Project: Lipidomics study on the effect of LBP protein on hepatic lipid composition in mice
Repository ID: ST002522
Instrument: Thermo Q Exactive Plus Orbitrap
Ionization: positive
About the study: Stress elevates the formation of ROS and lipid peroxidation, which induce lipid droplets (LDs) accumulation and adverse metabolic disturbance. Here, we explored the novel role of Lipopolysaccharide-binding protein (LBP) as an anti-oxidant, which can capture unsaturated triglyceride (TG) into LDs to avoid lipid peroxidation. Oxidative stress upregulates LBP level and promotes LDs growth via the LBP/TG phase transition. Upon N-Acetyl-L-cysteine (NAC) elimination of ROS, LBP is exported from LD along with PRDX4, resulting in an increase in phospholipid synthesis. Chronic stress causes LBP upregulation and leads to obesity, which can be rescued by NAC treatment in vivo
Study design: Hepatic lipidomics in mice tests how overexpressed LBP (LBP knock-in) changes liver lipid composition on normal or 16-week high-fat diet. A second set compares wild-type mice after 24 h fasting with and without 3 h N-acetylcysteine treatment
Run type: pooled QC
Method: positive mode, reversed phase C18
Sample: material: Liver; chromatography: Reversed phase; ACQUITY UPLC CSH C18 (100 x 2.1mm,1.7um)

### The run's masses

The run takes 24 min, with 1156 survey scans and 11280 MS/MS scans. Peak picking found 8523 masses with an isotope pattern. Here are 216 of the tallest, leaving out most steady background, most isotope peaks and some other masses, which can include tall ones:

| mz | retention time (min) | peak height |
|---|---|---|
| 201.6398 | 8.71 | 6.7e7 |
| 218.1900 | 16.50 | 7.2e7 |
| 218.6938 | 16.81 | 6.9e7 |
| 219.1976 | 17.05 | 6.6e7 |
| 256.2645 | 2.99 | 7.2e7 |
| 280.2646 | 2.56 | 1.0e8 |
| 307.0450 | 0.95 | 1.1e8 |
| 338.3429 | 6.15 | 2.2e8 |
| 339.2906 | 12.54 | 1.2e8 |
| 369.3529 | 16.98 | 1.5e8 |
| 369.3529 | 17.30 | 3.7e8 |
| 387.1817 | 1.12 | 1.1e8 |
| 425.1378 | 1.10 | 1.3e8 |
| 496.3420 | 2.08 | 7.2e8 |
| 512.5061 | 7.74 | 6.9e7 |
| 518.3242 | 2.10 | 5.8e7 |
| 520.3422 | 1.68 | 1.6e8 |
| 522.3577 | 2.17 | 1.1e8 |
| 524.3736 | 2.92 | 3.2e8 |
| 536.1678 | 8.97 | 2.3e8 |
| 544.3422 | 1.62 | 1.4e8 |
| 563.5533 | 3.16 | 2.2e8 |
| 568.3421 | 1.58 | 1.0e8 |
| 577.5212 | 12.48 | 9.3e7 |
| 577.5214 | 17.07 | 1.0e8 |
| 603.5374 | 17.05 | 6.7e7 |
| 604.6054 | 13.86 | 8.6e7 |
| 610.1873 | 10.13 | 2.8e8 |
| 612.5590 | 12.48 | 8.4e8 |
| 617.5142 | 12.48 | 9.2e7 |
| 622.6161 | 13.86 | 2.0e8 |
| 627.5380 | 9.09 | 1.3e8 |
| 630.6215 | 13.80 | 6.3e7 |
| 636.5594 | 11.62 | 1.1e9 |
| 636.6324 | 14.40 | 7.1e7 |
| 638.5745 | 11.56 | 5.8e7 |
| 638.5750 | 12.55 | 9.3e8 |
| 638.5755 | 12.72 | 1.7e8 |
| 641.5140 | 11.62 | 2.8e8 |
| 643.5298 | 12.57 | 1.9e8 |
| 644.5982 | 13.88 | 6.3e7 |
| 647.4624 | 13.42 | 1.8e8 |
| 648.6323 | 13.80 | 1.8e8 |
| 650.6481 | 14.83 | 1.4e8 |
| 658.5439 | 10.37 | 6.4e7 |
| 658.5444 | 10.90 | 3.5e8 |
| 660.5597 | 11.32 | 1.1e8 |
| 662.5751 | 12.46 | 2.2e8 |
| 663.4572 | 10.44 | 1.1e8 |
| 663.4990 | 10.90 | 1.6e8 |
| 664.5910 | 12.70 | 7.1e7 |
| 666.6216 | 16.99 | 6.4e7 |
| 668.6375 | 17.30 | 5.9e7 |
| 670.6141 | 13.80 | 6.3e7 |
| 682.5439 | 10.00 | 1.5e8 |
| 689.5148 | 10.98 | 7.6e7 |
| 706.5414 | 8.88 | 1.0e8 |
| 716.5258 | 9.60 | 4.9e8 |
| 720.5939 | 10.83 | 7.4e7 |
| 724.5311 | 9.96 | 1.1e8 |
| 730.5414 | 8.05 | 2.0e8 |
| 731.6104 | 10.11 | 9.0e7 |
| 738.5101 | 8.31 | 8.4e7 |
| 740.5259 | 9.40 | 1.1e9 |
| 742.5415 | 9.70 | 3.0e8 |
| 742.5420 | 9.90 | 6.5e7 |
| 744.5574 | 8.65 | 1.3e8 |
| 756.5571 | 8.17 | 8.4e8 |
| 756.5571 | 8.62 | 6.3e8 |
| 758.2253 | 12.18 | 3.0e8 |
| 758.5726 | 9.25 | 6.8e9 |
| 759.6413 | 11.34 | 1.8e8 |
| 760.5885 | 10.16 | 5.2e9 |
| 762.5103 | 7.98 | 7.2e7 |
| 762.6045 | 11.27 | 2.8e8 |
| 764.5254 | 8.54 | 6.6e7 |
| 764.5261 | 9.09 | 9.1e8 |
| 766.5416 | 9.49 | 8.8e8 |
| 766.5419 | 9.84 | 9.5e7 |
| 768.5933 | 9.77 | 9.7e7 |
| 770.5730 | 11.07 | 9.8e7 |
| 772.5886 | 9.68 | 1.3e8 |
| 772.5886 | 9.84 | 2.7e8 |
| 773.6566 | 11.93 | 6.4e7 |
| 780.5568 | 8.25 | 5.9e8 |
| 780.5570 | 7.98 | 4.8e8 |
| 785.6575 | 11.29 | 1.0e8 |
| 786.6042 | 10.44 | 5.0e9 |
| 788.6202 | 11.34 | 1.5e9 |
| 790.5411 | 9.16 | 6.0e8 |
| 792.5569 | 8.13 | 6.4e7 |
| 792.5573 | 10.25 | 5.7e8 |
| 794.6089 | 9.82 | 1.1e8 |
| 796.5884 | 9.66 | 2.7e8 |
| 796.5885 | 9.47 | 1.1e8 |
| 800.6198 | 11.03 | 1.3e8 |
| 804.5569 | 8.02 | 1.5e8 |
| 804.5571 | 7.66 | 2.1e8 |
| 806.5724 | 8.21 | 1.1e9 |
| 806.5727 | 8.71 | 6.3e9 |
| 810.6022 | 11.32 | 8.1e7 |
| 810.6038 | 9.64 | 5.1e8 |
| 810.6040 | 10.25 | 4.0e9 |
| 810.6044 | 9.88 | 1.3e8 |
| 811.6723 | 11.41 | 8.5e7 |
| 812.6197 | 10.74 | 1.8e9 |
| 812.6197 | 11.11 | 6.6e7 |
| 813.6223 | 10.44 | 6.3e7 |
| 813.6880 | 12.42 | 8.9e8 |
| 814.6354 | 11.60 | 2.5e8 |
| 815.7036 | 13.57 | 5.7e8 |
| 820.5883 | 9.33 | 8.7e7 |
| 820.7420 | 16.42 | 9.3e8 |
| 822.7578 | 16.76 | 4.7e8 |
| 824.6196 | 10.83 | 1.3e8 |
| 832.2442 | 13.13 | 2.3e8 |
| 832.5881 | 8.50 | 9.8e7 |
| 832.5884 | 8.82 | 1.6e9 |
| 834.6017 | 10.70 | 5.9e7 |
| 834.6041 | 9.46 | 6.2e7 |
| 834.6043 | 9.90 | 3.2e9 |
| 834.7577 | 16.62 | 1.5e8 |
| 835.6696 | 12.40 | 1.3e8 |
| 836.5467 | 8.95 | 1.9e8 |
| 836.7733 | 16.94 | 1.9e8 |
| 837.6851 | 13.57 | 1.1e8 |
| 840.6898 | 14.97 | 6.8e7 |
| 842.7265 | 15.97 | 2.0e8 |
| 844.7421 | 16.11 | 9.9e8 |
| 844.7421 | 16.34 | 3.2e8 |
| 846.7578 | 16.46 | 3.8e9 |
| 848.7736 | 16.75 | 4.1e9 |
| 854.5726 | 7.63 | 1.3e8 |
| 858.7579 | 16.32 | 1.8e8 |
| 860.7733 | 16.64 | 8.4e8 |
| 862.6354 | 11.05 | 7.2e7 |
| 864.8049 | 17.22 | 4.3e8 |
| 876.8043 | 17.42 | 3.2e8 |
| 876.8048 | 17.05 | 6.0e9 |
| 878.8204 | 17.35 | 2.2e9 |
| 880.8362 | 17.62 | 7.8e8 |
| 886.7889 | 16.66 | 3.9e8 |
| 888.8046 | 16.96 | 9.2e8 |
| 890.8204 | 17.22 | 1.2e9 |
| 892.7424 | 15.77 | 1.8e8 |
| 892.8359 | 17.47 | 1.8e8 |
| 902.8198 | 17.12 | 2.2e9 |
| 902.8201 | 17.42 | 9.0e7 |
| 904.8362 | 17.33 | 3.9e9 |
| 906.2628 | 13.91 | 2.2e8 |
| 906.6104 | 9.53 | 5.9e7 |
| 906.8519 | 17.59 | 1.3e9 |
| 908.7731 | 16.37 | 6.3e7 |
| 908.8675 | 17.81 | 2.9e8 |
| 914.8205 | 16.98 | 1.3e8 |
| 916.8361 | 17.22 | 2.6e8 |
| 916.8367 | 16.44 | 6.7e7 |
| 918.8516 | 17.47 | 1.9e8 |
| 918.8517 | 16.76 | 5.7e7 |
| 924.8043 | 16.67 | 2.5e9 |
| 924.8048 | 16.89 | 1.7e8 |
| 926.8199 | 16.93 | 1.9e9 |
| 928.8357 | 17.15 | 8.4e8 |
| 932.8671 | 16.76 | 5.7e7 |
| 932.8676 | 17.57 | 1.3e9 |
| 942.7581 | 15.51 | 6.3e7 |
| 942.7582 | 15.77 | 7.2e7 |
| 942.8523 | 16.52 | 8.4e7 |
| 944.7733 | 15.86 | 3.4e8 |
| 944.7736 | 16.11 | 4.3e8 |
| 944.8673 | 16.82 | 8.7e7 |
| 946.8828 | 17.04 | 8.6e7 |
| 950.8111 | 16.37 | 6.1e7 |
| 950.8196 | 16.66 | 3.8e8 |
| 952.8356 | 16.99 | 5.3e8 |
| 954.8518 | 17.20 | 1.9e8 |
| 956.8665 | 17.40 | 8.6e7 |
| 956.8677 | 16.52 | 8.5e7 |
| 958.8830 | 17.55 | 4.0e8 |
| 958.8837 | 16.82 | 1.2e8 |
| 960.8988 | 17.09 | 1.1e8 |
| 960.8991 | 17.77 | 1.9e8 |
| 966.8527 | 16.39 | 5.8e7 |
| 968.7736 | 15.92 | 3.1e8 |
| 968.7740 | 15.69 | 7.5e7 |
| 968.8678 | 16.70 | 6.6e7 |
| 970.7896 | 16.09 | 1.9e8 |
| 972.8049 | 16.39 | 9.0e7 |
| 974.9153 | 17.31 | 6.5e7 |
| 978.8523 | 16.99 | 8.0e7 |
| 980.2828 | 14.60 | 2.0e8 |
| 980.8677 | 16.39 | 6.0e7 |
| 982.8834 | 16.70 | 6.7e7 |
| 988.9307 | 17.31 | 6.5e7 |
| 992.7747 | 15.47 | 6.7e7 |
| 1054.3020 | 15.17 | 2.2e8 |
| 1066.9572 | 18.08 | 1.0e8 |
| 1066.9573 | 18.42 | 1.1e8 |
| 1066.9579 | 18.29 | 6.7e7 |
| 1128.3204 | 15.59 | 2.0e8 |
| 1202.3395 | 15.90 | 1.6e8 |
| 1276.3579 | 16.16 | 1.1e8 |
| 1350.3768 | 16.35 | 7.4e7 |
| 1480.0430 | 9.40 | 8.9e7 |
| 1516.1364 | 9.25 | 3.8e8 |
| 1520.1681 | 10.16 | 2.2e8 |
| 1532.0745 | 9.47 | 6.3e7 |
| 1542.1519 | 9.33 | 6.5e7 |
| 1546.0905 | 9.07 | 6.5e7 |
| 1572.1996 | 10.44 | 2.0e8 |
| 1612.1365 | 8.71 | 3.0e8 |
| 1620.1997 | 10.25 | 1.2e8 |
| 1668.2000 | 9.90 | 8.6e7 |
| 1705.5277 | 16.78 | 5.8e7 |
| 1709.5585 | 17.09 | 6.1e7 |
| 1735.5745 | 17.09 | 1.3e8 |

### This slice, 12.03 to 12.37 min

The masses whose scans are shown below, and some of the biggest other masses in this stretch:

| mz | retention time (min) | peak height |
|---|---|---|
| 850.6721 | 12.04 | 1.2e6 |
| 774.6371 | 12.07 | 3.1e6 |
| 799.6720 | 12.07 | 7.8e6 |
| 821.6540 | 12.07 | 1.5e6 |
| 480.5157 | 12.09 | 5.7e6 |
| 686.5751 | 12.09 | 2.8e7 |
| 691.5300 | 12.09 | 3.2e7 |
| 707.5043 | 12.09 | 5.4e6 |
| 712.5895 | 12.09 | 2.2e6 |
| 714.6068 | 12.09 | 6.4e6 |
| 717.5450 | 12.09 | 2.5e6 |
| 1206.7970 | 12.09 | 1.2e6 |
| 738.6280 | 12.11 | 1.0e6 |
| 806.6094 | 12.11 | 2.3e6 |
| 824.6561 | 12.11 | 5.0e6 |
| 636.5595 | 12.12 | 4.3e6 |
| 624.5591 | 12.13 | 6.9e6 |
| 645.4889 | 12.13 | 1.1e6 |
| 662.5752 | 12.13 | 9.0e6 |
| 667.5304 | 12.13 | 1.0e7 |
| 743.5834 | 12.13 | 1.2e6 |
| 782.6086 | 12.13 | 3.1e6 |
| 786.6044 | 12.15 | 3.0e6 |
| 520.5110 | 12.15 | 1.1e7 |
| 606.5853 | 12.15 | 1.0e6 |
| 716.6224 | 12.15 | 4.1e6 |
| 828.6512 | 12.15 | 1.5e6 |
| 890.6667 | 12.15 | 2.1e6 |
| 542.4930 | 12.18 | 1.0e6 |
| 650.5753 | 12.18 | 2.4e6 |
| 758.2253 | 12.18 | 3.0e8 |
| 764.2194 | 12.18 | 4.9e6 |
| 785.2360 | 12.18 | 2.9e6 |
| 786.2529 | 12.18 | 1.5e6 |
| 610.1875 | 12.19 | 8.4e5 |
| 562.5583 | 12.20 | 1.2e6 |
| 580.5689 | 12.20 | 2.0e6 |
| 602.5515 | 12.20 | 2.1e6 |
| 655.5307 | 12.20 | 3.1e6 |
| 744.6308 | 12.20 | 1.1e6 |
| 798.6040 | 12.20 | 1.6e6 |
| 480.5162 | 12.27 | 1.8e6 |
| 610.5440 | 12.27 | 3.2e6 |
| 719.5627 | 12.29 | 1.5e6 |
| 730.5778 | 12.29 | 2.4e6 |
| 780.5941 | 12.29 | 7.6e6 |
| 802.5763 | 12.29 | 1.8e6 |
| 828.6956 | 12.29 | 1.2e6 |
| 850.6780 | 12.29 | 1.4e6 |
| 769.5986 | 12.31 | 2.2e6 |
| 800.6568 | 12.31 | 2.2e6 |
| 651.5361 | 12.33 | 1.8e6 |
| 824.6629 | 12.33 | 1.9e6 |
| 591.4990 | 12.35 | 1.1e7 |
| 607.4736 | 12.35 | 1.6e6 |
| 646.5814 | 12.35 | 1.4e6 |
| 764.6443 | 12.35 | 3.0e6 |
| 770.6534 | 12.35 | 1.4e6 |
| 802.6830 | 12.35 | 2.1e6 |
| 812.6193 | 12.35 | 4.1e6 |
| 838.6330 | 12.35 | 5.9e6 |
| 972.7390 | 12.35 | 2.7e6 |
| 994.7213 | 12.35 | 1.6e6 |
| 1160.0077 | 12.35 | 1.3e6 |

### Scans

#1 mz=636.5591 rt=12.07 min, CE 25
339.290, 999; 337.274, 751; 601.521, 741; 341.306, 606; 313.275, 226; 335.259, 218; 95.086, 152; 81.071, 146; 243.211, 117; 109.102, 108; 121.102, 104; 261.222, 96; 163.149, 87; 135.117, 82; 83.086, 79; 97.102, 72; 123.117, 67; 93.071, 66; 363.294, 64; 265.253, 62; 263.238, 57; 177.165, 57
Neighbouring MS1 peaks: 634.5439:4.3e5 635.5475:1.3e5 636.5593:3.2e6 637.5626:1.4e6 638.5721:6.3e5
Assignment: Lipid: DG 36:3 (C39H70O5, [M+NH4]+).
Assigned peaks:
81.071 = C6H9+
83.086 = C6H11+
93.071 = C7H9+
95.086 = C7H11+
97.102 = C7H13+
109.102 = C8H13+
123.117 = C9H15+
135.117 = C10H15+
163.149 = C12H19+
177.165 = C13H21+
263.238 = C18H31O+
363.294 = C23H39O3+

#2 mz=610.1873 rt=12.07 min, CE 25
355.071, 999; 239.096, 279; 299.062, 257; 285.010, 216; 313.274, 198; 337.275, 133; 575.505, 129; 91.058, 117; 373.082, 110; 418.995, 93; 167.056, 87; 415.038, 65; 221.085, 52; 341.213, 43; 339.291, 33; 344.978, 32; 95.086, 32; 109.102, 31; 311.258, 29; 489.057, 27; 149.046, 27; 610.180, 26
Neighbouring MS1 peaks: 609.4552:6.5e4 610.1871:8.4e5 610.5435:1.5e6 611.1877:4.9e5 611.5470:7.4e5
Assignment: Reads as siloxane background ion. The spectrum may be mixed.

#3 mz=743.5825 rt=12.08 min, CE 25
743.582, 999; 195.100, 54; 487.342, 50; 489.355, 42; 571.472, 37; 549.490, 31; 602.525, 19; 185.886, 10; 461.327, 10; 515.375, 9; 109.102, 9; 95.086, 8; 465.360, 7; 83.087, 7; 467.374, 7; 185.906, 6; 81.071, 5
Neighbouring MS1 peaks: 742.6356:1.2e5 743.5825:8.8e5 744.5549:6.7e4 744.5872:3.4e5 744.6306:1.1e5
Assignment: Best ion formula, uncertain: C44H80NaO7+.
Assigned peaks:
81.071 = C6H9+
83.087 = C6H11+
95.086 = C7H11+
109.102 = C8H13+
195.100 = C9H16NaO3+
461.327 = C26H46NaO5+
467.374 = C26H52NaO5+
487.342 = C28H48NaO5+
515.375 = C30H52NaO5+
549.490 = C33H66NaO4+
571.472 = C35H64NaO4+
743.582 = C44H80NaO7+ (precursor)

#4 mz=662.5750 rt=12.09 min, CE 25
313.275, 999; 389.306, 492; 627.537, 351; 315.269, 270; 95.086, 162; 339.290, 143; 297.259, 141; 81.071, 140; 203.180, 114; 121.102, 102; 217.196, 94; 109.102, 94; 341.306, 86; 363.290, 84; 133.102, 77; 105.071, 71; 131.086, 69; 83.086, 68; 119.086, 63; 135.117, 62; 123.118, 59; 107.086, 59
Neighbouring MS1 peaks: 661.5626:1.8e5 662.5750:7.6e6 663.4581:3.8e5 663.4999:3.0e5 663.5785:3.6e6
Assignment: Lipid: DG 16:0_22:4 (C41H72O5, [M+NH4]+).
Assigned peaks:
81.071 = C6H9+
83.086 = C6H11+
95.086 = C7H11+
105.071 = C8H9+
107.086 = C8H11+
109.102 = C8H13+
119.086 = C9H11+
123.118 = C9H15+
131.086 = C10H11+
133.102 = C10H13+
135.117 = C10H15+
203.180 = C15H23+

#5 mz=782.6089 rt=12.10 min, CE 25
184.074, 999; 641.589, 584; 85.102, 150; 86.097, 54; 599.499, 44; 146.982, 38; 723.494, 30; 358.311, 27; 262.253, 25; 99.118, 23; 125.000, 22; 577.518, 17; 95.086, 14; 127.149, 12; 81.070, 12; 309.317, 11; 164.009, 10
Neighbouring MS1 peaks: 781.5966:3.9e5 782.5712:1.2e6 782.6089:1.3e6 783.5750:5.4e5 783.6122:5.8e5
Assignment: The ion is C45H85NO7P+. Likely class: Glycerophospholipids.
Assigned peaks:
85.102 = C6H13+
86.097 = C5H12N+
184.074 = C5H15NO4P+

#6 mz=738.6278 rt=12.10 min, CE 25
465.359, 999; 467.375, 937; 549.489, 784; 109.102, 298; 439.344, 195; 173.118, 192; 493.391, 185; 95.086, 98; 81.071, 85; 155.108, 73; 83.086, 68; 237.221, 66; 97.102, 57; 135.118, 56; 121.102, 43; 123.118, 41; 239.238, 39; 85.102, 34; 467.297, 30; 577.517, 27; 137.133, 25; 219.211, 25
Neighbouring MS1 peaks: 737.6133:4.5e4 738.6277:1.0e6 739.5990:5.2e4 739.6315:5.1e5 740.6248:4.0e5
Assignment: Best ion formula, uncertain: C44H84NO7+.

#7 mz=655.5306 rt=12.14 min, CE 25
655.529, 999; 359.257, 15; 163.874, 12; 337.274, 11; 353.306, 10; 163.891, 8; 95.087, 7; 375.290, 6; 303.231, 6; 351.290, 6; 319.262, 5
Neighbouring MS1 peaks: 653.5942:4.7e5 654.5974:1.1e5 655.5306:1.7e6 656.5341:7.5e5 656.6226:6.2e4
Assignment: Best ion formula, uncertain: C40H72NaO5+.
Assigned peaks:
95.087 = C7H11+
303.231 = C18H32NaO2+
337.274 = C19H38NaO3+
351.290 = C20H40NaO3+
353.306 = C20H42NaO3+
359.257 = C21H36NaO3+
375.290 = C22H40NaO3+
655.529 = C40H72NaO5+ (precursor)

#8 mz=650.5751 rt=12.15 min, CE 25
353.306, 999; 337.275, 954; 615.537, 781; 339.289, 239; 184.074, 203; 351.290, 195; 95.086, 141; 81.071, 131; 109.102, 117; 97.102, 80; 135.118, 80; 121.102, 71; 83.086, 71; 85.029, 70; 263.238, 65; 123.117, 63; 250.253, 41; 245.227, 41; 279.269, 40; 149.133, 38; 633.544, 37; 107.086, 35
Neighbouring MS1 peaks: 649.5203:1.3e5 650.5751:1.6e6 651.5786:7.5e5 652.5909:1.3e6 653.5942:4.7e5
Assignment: [M+NH4]+ of DG 18:2_19:1, C40H72O5 (rule-based lipid annotation).
Assigned peaks:
81.071 = C6H9+
83.086 = C6H11+
85.029 = C4H5O2+
95.086 = C7H11+
97.102 = C7H13+
109.102 = C8H13+
123.117 = C9H15+
135.118 = C10H15+
263.238 = C18H31O+

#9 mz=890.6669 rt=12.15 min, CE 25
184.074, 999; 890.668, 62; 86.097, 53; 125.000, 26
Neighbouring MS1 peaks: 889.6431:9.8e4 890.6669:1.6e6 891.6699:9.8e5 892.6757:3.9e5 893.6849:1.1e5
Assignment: [M+H]+ of PC 44:6, C52H92NO8P.
Assigned peaks:
86.097 = C5H12N+
184.074 = C5H15NO4P+
890.668 = C52H93NO8P+ (precursor)

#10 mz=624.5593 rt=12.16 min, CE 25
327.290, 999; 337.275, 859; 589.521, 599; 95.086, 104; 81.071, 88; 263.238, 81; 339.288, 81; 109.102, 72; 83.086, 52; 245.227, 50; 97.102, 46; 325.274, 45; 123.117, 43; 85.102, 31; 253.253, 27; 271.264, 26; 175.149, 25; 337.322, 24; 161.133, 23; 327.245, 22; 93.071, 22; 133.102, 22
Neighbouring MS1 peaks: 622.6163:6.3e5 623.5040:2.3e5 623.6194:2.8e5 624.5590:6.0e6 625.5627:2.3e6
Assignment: Level 3: DG 17:0_18:2 | C38H70O5 | [M+NH4]+.
Assigned peaks:
81.071 = C6H9+
83.086 = C6H11+
95.086 = C7H11+
97.102 = C7H13+
109.102 = C8H13+
123.117 = C9H15+
245.227 = C18H29+

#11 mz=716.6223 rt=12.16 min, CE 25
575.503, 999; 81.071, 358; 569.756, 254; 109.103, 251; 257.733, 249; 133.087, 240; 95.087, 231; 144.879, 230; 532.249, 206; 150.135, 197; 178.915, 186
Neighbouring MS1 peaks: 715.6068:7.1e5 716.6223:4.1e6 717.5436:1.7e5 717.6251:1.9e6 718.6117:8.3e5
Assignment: By mass alone: 133.087 C6H13O3+, 109.103 C8H13+, 95.087 C7H11+, 81.071 C6H9+. Formula: undetermined. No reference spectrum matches.

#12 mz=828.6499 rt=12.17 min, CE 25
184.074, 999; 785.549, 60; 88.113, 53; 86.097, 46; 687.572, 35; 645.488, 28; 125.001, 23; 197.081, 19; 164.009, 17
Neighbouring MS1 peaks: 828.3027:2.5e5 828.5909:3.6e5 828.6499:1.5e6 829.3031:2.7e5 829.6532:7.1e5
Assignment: The ion is C47H91NO8P+. Likely class: Glycerophospholipids.
Assigned peaks:
86.097 = C5H12N+
88.113 = C5H14N+
184.074 = C5H15NO4P+

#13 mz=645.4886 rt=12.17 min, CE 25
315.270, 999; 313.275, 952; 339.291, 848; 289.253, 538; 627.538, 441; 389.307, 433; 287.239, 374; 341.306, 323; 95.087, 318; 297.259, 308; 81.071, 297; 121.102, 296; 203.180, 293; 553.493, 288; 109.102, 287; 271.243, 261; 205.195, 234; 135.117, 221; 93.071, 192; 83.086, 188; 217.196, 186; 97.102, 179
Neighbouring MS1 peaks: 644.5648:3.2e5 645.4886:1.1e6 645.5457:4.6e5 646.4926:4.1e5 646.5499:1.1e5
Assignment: Elutes with scan 10, and the two masses fit one molecule, C38H70O5, as [M+NH4]+ there and [M+K]+ here. So this ion is probably C38H70KO5+.
Assigned peaks:
81.071 = C6H9+
83.086 = C6H11+
93.071 = C7H9+
95.087 = C7H11+
97.102 = C7H13+
109.102 = C8H13+
135.117 = C10H15+
271.243 = C20H31+
287.239 = C20H31O+
297.259 = C22H33+
315.270 = C22H35O+
339.291 = C21H39O3+
389.307 = C25H41O3+

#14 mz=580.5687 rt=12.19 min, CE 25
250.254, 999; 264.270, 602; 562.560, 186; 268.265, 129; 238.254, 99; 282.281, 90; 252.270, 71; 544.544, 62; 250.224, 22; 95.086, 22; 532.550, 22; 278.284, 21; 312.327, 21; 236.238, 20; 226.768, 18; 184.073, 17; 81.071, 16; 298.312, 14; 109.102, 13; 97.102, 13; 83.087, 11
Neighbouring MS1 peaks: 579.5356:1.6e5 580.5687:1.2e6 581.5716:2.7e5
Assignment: Lipid: Cer 37:1;O2 (C37H73NO3, [M+H]+).
Assigned peaks:
250.254 = C17H32N+
252.270 = C17H34N+
264.270 = C18H34N+
268.265 = C17H34NO+
282.281 = C18H36NO+
562.560 = C37H72NO2+

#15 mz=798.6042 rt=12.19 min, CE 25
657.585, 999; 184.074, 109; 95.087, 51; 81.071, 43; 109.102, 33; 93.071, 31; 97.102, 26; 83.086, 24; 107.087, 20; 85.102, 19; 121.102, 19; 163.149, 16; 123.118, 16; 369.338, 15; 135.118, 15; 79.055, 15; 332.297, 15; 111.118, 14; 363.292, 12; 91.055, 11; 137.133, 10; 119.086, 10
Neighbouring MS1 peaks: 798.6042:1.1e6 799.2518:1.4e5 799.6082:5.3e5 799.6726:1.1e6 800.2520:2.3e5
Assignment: The ion is C45H85NO8P+.
Assigned peaks:
81.071 = C6H9+
95.087 = C7H11+
184.074 = C5H15NO4P+
657.585 = C43H77O4+

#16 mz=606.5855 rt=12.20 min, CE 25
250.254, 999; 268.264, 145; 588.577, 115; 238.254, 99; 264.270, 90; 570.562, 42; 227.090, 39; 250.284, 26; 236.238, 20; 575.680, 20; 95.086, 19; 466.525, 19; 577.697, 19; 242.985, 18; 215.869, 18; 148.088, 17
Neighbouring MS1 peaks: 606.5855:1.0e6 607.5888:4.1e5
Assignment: The ion is C39H76NO3+.

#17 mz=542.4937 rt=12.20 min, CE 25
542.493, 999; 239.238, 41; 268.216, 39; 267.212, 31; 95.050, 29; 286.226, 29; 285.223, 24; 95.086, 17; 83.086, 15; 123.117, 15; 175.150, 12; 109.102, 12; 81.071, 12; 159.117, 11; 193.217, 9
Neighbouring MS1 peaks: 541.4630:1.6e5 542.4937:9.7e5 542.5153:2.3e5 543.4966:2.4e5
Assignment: The ion is C34H65NNaO2+. This ion alone may not settle the call.
Assigned peaks:
81.071 = C6H9+
83.086 = C6H11+
95.050 = C6H7O+
95.086 = C7H11+
109.102 = C8H13+
123.117 = C9H15+
175.150 = C13H19+
239.238 = C16H31O+
542.493 = C34H65NNaO2+ (precursor)

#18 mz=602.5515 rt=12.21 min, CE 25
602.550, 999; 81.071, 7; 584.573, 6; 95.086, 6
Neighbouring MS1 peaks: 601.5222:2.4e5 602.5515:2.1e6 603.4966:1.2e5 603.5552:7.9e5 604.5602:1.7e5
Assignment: Appears at about the same time as scan 14, and the two masses fit one molecule, C37H73NO3, as [M+H]+ there and [M+Na]+ here. [M+Na]+ of Cer 37:1;O2, C37H73NO3. This ion alone may not settle the call.
Assigned peaks:
81.071 = C6H9+
95.086 = C7H11+
602.550 = C37H73NNaO3+ (precursor)

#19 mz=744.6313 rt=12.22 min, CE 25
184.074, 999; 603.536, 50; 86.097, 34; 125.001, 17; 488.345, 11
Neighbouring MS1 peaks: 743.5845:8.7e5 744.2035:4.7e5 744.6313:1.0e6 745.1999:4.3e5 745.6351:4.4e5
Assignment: Best ion formula, uncertain: C43H87NO6P+.
Assigned peaks:
184.074 = C5H15NO4P+

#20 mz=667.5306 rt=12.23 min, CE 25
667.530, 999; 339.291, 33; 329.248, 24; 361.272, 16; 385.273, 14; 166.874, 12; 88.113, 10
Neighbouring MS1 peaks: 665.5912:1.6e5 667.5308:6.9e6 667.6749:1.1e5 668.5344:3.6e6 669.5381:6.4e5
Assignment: Elutes with scan 4, and together they fit one molecule, C41H72O5, as [M+NH4]+ there and [M+Na]+ here. So this ion is probably C41H72NaO5+.
Assigned peaks:
329.248 = C20H34NaO2+
385.273 = C23H38NaO3+
667.530 = C41H72NaO5+ (precursor)

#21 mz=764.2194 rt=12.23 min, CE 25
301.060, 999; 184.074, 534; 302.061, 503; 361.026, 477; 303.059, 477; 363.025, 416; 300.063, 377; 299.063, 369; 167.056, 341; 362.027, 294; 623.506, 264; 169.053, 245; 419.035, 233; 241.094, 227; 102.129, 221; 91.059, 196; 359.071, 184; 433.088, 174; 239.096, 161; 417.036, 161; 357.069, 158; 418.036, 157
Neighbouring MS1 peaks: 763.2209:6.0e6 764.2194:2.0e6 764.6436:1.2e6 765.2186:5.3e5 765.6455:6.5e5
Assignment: By mass alone: 102.129 C6H16N+. Formula: undetermined. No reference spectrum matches.

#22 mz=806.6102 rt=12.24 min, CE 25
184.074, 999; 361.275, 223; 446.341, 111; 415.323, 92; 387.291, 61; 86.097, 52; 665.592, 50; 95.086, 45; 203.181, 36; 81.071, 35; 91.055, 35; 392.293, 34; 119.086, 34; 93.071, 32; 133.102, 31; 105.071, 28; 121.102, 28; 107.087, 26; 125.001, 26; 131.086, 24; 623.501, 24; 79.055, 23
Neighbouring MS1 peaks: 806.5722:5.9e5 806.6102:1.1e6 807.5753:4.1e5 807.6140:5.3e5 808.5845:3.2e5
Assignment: Best ion formula, uncertain: C47H85NO7P+.
Assigned peaks:
86.097 = C5H12N+
95.086 = C7H11+
184.074 = C5H15NO4P+
387.291 = C25H39O3+
415.323 = C27H43O3+
665.592 = C45H77O3+

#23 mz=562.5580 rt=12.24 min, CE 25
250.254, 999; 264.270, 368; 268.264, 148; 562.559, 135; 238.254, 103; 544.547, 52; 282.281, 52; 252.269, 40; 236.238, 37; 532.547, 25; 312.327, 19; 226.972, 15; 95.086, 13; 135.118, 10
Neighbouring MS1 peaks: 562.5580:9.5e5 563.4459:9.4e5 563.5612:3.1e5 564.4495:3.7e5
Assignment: Elutes with scan 14, and the two masses fit one molecule, C37H73NO3, as [M+H]+ there and [M+H-H2O]+ here. The ion is then C37H72NO2+.

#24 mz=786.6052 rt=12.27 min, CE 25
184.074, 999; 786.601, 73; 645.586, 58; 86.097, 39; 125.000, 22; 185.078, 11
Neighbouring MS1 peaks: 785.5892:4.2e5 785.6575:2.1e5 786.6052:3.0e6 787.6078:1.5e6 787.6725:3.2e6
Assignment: The ion is C44H85NO8P+.
Assigned peaks:
184.074 = C5H15NO4P+
645.586 = C42H77O4+
786.601 = C44H85NO8P+ (precursor)

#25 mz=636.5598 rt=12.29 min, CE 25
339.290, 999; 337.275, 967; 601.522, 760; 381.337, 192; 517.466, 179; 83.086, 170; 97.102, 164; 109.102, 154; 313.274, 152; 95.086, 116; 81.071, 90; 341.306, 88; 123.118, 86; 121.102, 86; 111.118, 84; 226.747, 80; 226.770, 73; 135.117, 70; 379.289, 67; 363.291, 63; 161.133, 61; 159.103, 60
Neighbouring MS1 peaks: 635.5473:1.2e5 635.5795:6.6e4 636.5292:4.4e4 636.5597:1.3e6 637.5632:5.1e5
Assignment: Level 3: DG 18:1_18:2 | C39H70O5 | [M+NH4]+.
Assigned peaks:
81.071 = C6H9+
83.086 = C6H11+
95.086 = C7H11+
97.102 = C7H13+
109.102 = C8H13+
111.118 = C8H15+
123.118 = C9H15+
135.117 = C10H15+
159.103 = C8H15O3+
341.306 = C21H41O3+
363.291 = C23H39O3+
517.466 = C34H61O3+
601.522 = C39H69O4+

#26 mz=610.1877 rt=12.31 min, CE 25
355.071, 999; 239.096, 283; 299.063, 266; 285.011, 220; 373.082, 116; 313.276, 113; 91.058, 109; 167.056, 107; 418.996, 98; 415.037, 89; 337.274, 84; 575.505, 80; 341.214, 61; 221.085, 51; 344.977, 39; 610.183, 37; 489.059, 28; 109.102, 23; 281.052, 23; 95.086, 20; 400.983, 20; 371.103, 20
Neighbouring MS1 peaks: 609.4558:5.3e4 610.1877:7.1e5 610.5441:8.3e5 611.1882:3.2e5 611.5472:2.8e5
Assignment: Reads as siloxane background ion. The spectrum may be mixed.

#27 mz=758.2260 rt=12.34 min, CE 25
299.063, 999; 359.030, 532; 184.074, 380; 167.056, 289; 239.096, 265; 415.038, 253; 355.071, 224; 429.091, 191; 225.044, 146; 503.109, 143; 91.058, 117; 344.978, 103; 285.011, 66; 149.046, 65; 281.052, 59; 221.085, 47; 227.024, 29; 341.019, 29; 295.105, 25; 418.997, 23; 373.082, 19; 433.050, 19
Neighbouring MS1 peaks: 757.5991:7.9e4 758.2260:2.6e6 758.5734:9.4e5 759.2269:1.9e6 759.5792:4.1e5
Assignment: Reads as siloxane background ion.

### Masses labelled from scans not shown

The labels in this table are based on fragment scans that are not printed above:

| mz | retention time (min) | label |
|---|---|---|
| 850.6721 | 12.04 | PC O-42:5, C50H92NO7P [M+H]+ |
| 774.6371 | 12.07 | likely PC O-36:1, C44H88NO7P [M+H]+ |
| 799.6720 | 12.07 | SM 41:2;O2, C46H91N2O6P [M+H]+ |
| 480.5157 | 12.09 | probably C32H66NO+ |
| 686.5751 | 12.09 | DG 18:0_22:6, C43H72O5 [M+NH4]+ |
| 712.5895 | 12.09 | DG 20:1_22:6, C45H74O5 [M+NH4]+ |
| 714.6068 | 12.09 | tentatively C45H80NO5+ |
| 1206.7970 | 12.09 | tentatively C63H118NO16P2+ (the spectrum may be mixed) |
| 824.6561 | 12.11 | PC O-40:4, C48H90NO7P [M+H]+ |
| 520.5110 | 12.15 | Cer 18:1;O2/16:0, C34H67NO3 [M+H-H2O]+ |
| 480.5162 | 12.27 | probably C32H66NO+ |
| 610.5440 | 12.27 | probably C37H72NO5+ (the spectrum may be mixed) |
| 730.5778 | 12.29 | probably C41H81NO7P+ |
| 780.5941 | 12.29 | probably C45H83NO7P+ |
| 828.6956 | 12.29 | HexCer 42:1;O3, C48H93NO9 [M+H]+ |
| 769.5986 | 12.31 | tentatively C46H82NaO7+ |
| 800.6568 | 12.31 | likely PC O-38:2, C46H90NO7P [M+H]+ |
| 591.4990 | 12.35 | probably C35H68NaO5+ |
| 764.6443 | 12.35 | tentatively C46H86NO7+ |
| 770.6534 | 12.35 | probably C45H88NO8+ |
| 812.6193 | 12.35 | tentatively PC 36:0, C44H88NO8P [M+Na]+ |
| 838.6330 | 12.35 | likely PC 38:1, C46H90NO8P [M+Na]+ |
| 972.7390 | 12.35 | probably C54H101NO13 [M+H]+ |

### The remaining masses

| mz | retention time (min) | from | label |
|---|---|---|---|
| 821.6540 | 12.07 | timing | probably [M+Na]+ of the molecule that gives 799.6720 (SM 41:2;O2) |
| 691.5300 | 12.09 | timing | probably [M+Na]+ of the molecule that gives 686.5751 (DG 18:0_22:6) |
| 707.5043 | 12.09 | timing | probably [M+K]+ of the molecule that gives 686.5751 (DG 18:0_22:6) |
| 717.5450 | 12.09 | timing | probably [M+Na]+ of the molecule that gives 712.5895 (DG 20:1_22:6) |
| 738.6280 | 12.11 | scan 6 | tentatively C44H84NO7+ |
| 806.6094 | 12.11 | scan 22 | tentatively C47H85NO7P+ |
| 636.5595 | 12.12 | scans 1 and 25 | DG 36:3, C39H70O5 [M+NH4]+ |
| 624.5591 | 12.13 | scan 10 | DG 17:0_18:2, C38H70O5 [M+NH4]+ |
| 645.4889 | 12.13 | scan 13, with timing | probably [M+K]+ of the molecule that gives 624.5591 (DG 17:0_18:2) |
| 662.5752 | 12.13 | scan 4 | DG 16:0_22:4, C41H72O5 [M+NH4]+ |
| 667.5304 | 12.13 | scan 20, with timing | probably [M+Na]+ of the molecule that gives 662.5752 (DG 16:0_22:4) |
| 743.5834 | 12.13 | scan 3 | tentatively C44H80NaO7+ |
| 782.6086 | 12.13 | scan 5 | C45H85NO7P+ |
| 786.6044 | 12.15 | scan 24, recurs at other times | C44H85NO8P+ (perhaps background, or a peak's tail) |
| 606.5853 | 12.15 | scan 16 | probably C39H76NO3+ |
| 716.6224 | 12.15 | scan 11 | unknown |
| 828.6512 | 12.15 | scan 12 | C47H91NO8P+ |
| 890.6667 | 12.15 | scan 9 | PC 44:6, C52H92NO8P [M+H]+ |
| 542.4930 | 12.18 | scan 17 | probably C34H65NNaO2+ |
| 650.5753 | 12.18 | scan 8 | DG 18:2_19:1, C40H72O5 [M+NH4]+ |
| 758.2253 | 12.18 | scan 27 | probably a siloxane background ion |
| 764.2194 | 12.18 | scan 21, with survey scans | probably an isotope peak of 762.2215 |
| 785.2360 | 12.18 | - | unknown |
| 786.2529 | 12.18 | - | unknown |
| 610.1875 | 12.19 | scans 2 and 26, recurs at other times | probably a siloxane background ion (perhaps background, or a peak's tail) |
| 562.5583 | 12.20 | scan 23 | probably C37H72NO2+ |
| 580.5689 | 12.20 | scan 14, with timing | probably [M+H]+ of the molecule that gives 602.5515 (likely Cer 37:1;O2) |
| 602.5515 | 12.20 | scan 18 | likely Cer 37:1;O2, C37H73NO3 [M+Na]+ |
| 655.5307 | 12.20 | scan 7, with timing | probably [M+Na]+ of the molecule that gives 650.5753 (DG 18:2_19:1) |
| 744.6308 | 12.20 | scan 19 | tentatively C43H87NO6P+ |
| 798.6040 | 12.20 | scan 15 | C45H85NO8P+ |
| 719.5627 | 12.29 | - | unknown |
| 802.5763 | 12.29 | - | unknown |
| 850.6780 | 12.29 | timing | probably [M+Na]+ of the molecule that gives 828.6956 (HexCer 42:1;O3) |
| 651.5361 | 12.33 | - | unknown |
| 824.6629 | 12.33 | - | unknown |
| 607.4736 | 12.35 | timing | probably [M+K]+ of the molecule that gives 591.4990 (C35H68O5) |
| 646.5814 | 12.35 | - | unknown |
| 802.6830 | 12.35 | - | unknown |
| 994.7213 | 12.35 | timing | probably [M+Na]+ of the molecule that gives 972.7390 (C54H101NO13) |
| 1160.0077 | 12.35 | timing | probably [2M+Na]+ of the molecule that gives 591.4990 (C35H68O5) |

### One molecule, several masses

- At 12.07 min, 2 masses probably come from one molecule, SM 41:2;O2 (C46H91N2O6P): 799.6720 [M+H]+ and 821.6540 [M+Na]+.
- At 12.09 min, 3 masses probably come from one molecule, DG 18:0_22:6 (C43H72O5): 686.5751 [M+NH4]+, 691.5300 [M+Na]+ and 707.5043 [M+K]+.
- At 12.09 min, 2 masses probably come from one molecule, DG 20:1_22:6 (C45H74O5): 712.5895 [M+NH4]+ and 717.5450 [M+Na]+.
- At 12.13 min, 2 masses probably come from one molecule, DG 16:0_22:4 (C41H72O5): 662.5752 [M+NH4]+ and 667.5304 [M+Na]+.
- At 12.13 min, 2 masses probably come from one molecule, DG 17:0_18:2 (C38H70O5): 624.5591 [M+NH4]+ and 645.4889 [M+K]+.
- At 12.18 min, 2 masses probably come from one molecule, DG 18:2_19:1 (C40H72O5): 650.5753 [M+NH4]+ and 655.5307 [M+Na]+.
- At 12.20 min, 2 masses probably come from one molecule, likely Cer 37:1;O2 (C37H73NO3): 602.5515 [M+Na]+ and 580.5689 [M+H]+.
- At 12.29 min, 2 masses probably come from one molecule, HexCer 42:1;O3 (C48H93NO9): 828.6956 [M+H]+ and 850.6780 [M+Na]+.
- At 12.35 min, 2 masses probably come from one molecule, C54H101NO13: 972.7390 [M+H]+ and 994.7213 [M+Na]+.
- At 12.35 min, 3 masses probably come from one molecule, C35H68O5: 591.4990 [M+Na]+, 607.4736 [M+K]+ and 1160.0077 [2M+Na]+.